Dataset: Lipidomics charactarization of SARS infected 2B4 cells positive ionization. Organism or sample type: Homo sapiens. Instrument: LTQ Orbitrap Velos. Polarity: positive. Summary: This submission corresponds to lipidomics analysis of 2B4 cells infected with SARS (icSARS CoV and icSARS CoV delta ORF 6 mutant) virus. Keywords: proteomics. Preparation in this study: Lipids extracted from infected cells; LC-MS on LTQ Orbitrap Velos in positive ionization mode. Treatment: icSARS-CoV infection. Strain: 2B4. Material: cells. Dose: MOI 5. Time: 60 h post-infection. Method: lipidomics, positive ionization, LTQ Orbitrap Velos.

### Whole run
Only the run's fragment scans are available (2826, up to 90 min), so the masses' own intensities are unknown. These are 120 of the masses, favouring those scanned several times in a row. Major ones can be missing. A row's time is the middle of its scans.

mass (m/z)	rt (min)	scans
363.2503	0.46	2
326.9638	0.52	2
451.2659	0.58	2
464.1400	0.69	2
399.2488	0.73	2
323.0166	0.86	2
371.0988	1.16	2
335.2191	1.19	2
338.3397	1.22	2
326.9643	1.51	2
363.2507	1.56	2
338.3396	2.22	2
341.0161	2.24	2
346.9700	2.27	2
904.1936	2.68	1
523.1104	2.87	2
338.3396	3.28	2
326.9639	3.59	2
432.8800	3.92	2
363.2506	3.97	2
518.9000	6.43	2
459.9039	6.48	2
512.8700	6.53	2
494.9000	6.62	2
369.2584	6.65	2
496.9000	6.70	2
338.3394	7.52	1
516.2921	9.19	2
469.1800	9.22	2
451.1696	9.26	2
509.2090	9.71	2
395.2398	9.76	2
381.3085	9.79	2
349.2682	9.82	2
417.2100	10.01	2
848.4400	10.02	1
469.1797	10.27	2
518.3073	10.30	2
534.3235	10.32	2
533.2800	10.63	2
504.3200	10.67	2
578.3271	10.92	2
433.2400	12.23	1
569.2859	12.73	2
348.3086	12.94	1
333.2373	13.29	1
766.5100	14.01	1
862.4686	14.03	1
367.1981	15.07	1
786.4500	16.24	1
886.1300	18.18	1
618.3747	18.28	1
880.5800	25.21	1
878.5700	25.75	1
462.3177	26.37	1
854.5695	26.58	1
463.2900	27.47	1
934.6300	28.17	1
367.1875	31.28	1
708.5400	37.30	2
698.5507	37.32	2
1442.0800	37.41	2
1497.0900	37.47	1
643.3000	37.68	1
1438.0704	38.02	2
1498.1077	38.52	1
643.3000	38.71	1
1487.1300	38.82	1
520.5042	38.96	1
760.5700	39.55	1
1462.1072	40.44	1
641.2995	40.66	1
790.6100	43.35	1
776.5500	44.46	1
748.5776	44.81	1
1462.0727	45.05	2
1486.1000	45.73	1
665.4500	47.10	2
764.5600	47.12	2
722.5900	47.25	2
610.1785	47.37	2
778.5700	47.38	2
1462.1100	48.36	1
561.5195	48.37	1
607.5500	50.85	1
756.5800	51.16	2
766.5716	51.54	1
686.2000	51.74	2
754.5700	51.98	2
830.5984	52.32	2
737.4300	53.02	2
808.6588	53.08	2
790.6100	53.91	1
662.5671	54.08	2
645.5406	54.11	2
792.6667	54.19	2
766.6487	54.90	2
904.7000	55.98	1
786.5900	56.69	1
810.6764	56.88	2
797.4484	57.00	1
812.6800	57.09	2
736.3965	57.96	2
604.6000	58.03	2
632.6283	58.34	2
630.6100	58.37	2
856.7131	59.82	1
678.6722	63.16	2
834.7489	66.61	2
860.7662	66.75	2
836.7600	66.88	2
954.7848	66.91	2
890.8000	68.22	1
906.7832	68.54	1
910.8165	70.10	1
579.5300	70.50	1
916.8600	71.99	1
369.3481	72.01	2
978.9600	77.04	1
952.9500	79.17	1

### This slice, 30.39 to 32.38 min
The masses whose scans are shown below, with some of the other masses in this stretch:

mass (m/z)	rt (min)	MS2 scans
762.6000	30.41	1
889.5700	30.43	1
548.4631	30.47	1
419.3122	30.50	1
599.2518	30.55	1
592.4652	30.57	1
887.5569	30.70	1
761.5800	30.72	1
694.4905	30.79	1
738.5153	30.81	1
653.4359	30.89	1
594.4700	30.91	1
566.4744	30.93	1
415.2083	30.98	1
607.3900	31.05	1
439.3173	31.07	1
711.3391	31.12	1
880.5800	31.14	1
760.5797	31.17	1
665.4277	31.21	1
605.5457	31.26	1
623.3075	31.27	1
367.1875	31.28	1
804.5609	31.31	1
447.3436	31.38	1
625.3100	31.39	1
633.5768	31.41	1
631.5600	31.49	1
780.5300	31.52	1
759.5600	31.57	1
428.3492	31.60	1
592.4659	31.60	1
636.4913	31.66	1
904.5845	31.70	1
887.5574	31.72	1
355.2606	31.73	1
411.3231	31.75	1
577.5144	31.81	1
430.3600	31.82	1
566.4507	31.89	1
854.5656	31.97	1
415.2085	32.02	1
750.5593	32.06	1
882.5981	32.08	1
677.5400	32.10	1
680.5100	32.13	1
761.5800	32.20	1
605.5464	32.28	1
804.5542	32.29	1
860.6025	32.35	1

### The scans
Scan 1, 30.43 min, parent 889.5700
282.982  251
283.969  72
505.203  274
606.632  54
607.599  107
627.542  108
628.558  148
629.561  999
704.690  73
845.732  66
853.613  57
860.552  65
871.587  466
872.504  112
Tentatively the lipid PI 38:4 (C47H83O13P, [M+H]+). What was isolated is the M+2 isotope of that ion. Estimated probability 0.58.

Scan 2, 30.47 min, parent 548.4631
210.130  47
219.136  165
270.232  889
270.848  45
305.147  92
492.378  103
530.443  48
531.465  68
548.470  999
Ion formula probably C34H62NO4+. This scan alone may not settle the call. Estimated probability 0.72.
Peak assignments:
548.470 precursor
219.136 C14H19O2+

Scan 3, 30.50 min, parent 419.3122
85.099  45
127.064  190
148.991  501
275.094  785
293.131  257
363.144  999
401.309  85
Ion formula probably C26H43O4+. This scan alone may not settle the call. Some main peaks are unassigned, so the spectrum may be mixed.

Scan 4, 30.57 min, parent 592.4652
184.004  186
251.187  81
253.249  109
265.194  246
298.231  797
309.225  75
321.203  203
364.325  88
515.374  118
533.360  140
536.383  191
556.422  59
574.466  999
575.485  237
Ion formula C32H67NO6P+; adduct and structure open. This scan alone may not settle the call.

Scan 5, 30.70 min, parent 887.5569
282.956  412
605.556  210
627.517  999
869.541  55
C45H85NaO13P+; most likely C45H85O13P as [M+Na]+. No structure assigned. Estimated probability 0.90. Class: Glycerophospholipids. This scan alone may not settle the call.
Peak assignments:
869.541 C45H83NaO12P+

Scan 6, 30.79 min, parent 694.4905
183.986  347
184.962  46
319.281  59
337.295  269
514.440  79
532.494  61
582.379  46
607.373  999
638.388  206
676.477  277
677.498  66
Neutral losses: H2O to 676.477. Ranked ion formulas (unconfirmed): C36H72NO9S+, score 0.30. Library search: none.

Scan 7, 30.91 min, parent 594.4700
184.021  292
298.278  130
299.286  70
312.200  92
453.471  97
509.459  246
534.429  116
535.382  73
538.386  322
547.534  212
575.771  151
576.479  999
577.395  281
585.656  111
Ion formula probably C35H64NO6+. This scan alone may not settle the call.

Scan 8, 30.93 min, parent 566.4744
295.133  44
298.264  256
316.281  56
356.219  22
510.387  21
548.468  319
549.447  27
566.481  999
Neutral losses: H2O to 548.468. Ranked ion formulas (unconfirmed): C34H64NO5+, score 0.87. The first would be C34H60O5 as [M+NH4]+. If C34H64NO5+: fragments: 549.447 C34H61O5+, 548.468 C34H62NO4+, 316.281 C18H38NO3+. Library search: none.

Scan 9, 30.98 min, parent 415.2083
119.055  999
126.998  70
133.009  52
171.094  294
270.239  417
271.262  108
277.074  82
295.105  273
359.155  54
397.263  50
Ion formula probably C24H31O6+. This scan alone may not settle the call.

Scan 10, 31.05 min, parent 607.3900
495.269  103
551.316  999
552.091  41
Ion formula probably C38H56O4P+. This scan alone may not settle the call. Some main peaks are unassigned, so the spectrum may be mixed.

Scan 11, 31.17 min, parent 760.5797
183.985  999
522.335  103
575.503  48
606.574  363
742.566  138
Ion formula probably C42H83NO8P+. This scan alone may not settle the call. Some main peaks are unassigned, so the spectrum may be mixed.

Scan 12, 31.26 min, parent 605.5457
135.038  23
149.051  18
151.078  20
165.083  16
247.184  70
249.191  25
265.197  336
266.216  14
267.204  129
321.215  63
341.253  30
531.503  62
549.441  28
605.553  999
Ion formula probably C39H73O4+. This scan alone may not settle the call.

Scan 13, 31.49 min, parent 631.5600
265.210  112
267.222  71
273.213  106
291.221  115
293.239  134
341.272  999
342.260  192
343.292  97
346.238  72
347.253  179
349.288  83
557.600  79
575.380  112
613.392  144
Ion formula probably C41H75O4+. This scan alone may not settle the call. Some main peaks are unassigned, so the spectrum may be mixed.

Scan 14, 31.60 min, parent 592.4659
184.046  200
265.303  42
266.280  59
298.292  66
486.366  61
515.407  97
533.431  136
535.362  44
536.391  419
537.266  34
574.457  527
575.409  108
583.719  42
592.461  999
Ion formula C32H67NO6P+; adduct and structure open. This scan alone may not settle the call.

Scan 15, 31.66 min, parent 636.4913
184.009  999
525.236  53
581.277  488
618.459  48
Ion formula probably C34H71NO7P+. This scan alone may not settle the call.

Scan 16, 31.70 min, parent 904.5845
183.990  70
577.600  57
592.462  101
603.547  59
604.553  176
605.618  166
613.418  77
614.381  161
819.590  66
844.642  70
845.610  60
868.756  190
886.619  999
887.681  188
Ion formula probably C47H87NO13P+. Some main peaks are unassigned, so the spectrum may be mixed.

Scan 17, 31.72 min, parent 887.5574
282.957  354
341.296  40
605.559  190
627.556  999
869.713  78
C45H85NaO13P+; most likely C45H85O13P as [M+Na]+. No structure assigned. Estimated probability 0.93. Class: Glycerophospholipids. This scan alone may not settle the call.

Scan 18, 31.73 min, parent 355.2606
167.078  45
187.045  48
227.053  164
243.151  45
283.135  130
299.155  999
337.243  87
Ion formula probably C24H35O2+. This scan alone may not settle the call. Some main peaks are unassigned, so the spectrum may be mixed.

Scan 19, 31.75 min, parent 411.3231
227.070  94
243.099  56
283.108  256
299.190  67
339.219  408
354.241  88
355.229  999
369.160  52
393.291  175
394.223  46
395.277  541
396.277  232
Ion formula probably C28H43O2+. This scan alone may not settle the call. Some main peaks are unassigned, so the spectrum may be mixed.

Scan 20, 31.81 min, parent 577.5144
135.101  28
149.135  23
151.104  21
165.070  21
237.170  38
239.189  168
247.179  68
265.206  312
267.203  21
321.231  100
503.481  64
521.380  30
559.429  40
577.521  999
Ion formula C37H69O4+; adduct and structure open. This scan alone may not settle the call.

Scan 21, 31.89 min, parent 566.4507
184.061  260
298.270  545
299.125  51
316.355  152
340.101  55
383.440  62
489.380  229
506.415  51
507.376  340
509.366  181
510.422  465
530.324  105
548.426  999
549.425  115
Ion formula C30H65NO6P+; adduct and structure open. This scan alone may not settle the call.

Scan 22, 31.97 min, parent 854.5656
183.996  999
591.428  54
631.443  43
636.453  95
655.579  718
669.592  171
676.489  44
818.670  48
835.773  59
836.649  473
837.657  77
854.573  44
Ion formula probably C50H81NO8P+. This scan alone may not settle the call.

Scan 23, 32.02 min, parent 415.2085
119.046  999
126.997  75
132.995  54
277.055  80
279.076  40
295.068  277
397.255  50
Ion formula probably C24H31O6+. This scan alone may not settle the call. Some main peaks are unassigned, so the spectrum may be mixed.

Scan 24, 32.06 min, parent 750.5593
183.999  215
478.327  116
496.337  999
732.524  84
Tentatively the lipid PC 32:0;O (C40H80NO9P, [M+H]+). This scan alone may not settle the call. Estimated probability 0.52.
Peak assignments:
496.337 C24H51NO7P+
478.327 C24H49NO6P+
183.999 C3H7NO6P+

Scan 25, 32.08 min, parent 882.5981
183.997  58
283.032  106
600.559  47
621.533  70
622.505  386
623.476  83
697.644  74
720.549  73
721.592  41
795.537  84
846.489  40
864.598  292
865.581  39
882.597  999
Ion formula C45H89NO13P+; adduct and structure open. Estimated probability 0.93. Class: Glycerophospholipids. This ion alone may not settle the call.
Peak assignments:
882.597 precursor
865.581 C45H86O13P+
864.598 C45H87NO12P+
795.537 C41H80O12P+
720.549 C39H79NO8P+
623.476 C33H67O10+
622.505 C37H68NO6+

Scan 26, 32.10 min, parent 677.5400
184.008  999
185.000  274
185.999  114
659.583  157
Ion formula C43H74NaO4+; adduct and structure open. This ion alone may not settle the call. Some main peaks are unassigned, so the spectrum may be mixed.

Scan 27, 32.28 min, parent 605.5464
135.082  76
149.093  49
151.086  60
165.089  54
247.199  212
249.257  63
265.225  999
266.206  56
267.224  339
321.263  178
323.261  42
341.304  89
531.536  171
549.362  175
Ion formula probably C39H73O4+. This scan alone may not settle the call.

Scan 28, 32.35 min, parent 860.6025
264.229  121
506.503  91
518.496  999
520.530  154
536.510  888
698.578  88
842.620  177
C46H86NO13+; most likely C46H85NO13 as [M+H]+. No structure assigned. Estimated probability 0.92. Class: Sphingolipids. This scan alone may not settle the call.
Peak assignments:
518.496 C34H64NO2+
264.229 C17H30NO+

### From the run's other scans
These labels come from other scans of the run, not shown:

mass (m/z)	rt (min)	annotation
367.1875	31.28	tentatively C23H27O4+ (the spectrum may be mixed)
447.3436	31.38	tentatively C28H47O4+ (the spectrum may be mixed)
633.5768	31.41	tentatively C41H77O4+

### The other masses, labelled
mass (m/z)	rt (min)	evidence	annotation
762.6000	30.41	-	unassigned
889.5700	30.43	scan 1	perhaps an isotope peak of C47H84O13P+
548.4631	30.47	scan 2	tentatively C34H62NO4+
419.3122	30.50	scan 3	tentatively C26H43O4+ (the spectrum may be mixed)
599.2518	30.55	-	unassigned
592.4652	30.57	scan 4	probably C32H67NO6P+
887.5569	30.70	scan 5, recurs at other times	probably C45H85O13P [M+Na]+ (perhaps background, or a peak's tail)
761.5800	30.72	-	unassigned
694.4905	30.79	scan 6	unassigned
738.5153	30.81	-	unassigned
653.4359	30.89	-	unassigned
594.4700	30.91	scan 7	tentatively C35H64NO6+
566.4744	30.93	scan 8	unassigned
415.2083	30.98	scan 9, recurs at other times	tentatively C24H31O6+ (perhaps background, or a peak's tail)
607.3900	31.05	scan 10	tentatively C38H56O4P+ (the spectrum may be mixed)
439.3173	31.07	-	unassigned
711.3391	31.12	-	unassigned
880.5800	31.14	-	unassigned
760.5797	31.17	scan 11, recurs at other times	tentatively C42H83NO8P+ (the spectrum may be mixed) (perhaps background, or a peak's tail)
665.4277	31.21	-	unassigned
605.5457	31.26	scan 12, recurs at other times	tentatively C39H73O4+ (perhaps background, or a peak's tail)
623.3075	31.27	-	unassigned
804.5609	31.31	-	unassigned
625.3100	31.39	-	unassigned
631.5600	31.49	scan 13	tentatively C41H75O4+ (the spectrum may be mixed)
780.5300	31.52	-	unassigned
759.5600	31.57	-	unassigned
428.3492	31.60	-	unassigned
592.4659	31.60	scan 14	probably C32H67NO6P+
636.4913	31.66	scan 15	tentatively C34H71NO7P+
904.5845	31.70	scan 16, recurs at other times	tentatively C47H87NO13P+ (the spectrum may be mixed) (perhaps background, or a peak's tail)
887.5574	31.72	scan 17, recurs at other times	probably C45H85O13P [M+Na]+ (perhaps background, or a peak's tail)
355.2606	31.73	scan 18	tentatively C24H35O2+ (the spectrum may be mixed)
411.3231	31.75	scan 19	tentatively C28H43O2+ (the spectrum may be mixed)
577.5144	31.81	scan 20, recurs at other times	probably C37H69O4+ (perhaps background, or a peak's tail)
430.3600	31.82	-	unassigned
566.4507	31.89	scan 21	probably C30H65NO6P+
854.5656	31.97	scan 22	tentatively C50H81NO8P+
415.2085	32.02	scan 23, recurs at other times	tentatively C24H31O6+ (the spectrum may be mixed) (perhaps background, or a peak's tail)
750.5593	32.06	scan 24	tentatively PC 32:0;O, C40H80NO9P [M+H]+
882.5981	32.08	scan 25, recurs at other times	probably C45H89NO13P+ (perhaps background, or a peak's tail)
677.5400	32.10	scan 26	probably C43H74NaO4+ (the spectrum may be mixed)
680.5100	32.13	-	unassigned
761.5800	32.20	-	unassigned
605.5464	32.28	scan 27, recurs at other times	tentatively C39H73O4+ (perhaps background, or a peak's tail)
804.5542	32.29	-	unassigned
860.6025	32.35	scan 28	probably C46H85NO13 [M+H]+